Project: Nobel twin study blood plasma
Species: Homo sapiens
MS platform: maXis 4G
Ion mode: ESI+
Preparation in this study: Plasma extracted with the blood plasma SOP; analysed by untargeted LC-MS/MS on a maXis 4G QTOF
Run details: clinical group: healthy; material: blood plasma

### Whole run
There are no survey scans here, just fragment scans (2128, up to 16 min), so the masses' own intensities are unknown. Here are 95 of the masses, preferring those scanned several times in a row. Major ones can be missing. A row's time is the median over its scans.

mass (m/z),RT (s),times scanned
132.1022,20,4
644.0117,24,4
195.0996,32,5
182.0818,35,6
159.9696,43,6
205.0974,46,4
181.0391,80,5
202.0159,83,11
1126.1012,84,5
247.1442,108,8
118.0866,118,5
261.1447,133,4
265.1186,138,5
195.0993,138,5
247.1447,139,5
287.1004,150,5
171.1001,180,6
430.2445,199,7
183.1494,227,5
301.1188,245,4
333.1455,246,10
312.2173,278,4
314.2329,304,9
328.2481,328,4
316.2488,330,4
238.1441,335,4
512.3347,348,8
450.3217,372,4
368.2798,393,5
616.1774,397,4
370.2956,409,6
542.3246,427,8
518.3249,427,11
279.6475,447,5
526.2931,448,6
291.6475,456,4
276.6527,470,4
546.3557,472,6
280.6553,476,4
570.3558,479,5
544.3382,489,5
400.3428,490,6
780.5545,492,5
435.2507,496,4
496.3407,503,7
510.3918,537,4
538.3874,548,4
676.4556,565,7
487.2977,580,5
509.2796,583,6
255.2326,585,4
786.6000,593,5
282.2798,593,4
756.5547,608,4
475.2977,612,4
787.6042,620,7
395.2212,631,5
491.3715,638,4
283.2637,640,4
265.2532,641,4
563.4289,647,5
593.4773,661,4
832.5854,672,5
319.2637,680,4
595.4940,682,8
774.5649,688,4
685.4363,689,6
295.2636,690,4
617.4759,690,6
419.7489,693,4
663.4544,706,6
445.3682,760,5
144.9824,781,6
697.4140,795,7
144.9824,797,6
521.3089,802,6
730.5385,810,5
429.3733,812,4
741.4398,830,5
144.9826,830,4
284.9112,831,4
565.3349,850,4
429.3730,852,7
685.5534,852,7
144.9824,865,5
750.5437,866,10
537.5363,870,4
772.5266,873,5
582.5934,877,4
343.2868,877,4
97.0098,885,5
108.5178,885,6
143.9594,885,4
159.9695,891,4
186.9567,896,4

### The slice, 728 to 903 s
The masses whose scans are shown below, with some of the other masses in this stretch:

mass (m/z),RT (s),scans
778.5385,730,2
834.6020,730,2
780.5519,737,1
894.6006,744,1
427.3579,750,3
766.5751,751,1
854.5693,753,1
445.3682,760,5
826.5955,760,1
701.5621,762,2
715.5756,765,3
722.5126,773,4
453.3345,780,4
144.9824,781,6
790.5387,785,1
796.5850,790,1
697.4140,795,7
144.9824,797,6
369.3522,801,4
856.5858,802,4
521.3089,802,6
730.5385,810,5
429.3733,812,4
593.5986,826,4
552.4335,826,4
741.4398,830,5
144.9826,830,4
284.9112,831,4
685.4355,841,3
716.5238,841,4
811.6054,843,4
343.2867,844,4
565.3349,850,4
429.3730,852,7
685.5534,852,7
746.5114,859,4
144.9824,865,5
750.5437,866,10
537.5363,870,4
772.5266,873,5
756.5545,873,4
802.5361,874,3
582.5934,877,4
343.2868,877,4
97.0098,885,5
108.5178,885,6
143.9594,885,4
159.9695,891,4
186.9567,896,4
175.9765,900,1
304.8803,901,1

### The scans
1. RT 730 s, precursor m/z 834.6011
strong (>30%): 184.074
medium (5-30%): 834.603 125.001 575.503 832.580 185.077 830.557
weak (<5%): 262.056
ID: phosphatidylcholine; PC 40:6; C48H84NO8P; [M+H]+.

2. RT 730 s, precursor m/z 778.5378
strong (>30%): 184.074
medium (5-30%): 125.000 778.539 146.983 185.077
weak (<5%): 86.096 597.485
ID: Likely formula C44H76NO8P ([M+H]+, ion C44H77NO8P+). Estimated probability 0.96. Class: Glycerophospholipids.

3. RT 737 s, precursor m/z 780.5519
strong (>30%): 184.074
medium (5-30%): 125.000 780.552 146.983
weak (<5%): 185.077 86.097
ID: Likely formula C44H78NO8P ([M+H]+, ion C44H79NO8P+). Estimated probability 0.99. Class: Glycerophospholipids.

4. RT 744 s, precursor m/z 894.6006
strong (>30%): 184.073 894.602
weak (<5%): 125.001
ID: Level 4: C53H85NO8P+.

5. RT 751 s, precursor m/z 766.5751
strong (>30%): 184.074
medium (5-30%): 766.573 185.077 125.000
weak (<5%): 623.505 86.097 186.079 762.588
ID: Lipid: PC O-36:5 (C44H80NO7P, [M+H]+).

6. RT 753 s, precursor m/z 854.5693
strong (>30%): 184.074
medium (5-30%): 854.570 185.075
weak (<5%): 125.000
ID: phosphatidylcholine; PC 42:10; C50H80NO8P; [M+H]+.

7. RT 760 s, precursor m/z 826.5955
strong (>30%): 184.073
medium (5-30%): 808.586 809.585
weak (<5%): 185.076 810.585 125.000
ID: Lipid PC 38:4;O (C46H84NO9P, [M+H]+); chains and positions are not fixed. Estimated probability 0.94.

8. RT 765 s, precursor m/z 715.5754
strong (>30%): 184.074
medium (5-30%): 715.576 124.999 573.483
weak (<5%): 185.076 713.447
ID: SM 35:2;O2, C40H79N2O6P, [M+H]+; sphingomyelin by its class-specific fragments.

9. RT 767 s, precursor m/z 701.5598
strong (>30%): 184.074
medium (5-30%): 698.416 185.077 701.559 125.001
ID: [M+H]+ of SM 34:2;O2, C39H77N2O6P (rule-based lipid annotation).

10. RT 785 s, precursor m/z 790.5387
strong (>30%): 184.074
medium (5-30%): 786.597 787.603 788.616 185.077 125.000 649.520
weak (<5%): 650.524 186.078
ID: The ion is C45H77NO8P+. Estimated probability 0.99. Class: Glycerophospholipids.

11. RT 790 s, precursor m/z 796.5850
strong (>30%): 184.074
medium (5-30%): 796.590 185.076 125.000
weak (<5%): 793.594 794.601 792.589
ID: The ion is C45H83NO8P+. Estimated probability 0.99. Class: Glycerophospholipids.

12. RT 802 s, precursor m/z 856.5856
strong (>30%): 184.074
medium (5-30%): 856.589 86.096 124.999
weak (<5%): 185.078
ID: phosphatidylcholine; PC 42:9; C50H82NO8P; [M+H]+.

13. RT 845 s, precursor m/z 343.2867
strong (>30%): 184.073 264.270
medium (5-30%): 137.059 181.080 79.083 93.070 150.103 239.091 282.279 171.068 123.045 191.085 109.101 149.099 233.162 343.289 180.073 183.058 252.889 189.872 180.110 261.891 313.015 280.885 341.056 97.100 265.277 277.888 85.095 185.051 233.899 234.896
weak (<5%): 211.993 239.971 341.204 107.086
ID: Small ions: 150.103 C8H12N3+, 123.045 C7H7O2+, 109.101 C8H13+, 93.070 C7H9+.

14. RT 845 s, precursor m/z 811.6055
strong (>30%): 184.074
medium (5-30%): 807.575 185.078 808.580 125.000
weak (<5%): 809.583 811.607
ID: Likely the lipid PC 38:4 (C46H84NO8P, [M+H]+). What was isolated is the M+1 isotope of that ion. Estimated probability 0.87.

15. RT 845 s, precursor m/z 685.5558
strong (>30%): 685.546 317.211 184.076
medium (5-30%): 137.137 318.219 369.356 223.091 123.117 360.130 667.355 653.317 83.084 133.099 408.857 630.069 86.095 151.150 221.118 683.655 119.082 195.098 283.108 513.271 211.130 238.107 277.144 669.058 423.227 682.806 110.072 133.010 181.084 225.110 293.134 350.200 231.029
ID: Small ions: 123.117 C9H15+, 119.082 C4H11N2O2+.

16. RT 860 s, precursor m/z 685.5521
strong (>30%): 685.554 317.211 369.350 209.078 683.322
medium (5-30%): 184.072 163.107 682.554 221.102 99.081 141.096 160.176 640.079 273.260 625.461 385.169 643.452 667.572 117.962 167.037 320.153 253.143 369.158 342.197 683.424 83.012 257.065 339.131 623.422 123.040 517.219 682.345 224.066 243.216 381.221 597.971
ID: Small ions: 163.107 C6H15N2O3+, 99.081 C6H11O+.

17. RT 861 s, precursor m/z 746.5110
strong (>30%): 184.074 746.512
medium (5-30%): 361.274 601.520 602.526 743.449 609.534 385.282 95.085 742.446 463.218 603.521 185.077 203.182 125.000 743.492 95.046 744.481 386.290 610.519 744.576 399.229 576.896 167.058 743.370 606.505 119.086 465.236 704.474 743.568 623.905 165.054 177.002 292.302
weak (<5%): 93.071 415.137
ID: The ion is C41H74NNaO7P+. Estimated probability 0.97. Class: Glycerophospholipids. This ion alone may not settle the call.

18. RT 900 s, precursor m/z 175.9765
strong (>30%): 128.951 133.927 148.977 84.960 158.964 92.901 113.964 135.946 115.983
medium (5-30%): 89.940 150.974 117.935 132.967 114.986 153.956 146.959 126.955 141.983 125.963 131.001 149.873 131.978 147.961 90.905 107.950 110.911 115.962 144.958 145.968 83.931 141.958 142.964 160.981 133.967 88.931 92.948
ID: Reads as inorganic or metal-containing ion. Estimated probability 0.65.

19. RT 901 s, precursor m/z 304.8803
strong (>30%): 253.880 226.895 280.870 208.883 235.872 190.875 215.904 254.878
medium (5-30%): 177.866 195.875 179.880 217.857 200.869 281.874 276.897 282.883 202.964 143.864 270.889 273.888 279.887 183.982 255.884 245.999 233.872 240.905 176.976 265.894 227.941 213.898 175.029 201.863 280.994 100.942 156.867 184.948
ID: Reads as inorganic or metal-containing ion. Estimated probability 0.65.

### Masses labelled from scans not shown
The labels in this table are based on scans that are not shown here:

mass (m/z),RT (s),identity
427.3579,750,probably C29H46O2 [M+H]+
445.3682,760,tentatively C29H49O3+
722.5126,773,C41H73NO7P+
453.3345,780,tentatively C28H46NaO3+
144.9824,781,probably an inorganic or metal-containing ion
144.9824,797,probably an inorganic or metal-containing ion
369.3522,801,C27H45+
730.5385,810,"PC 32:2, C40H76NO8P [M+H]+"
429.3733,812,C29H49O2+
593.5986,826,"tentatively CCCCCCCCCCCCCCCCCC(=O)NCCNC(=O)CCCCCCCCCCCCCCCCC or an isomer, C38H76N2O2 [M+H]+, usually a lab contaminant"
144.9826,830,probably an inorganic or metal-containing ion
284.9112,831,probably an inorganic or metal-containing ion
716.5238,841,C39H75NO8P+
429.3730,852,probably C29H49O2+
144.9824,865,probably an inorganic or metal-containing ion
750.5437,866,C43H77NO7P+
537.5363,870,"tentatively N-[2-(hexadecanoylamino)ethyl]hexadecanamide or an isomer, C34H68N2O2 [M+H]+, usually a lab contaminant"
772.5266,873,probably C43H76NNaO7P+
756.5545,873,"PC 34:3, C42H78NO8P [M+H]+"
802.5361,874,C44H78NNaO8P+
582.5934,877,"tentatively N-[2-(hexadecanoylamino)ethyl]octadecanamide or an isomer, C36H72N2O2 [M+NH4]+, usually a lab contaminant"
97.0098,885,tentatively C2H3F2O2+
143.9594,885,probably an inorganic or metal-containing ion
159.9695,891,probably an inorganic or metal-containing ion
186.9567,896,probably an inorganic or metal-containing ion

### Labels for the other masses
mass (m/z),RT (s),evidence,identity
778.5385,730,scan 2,probably C44H76NO8P [M+H]+
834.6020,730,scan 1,"PC 40:6, C48H84NO8P [M+H]+"
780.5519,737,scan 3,probably C44H78NO8P [M+H]+
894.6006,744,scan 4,C53H85NO8P+
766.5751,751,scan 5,"PC O-36:5, C44H80NO7P [M+H]+"
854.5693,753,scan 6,"PC 42:10, C50H80NO8P [M+H]+"
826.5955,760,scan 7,"PC 38:4;O, C46H84NO9P [M+H]+"
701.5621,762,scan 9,"SM 34:2;O2, C39H77N2O6P [M+H]+"
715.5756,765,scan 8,"SM 35:2;O2, C40H79N2O6P [M+H]+"
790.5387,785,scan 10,C45H77NO8P+
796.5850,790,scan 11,C45H83NO8P+
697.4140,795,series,"probably an ethoxylated polymer, one of a series with steps of C2H4O"
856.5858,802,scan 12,"PC 42:9, C50H82NO8P [M+H]+"
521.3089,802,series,"probably an ethoxylated polymer, one of a series with steps of C2H4O"
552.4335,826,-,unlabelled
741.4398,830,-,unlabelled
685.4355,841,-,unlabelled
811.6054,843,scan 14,perhaps an isotope peak of C46H85NO8P+
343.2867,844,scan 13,unlabelled
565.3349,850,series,"probably an ethoxylated polymer, one of a series with steps of C2H4O"
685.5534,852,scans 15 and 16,unlabelled
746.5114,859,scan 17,probably C41H74NNaO7P+
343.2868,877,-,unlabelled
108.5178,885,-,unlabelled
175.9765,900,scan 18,probably an inorganic or metal-containing ion
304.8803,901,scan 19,probably an inorganic or metal-containing ion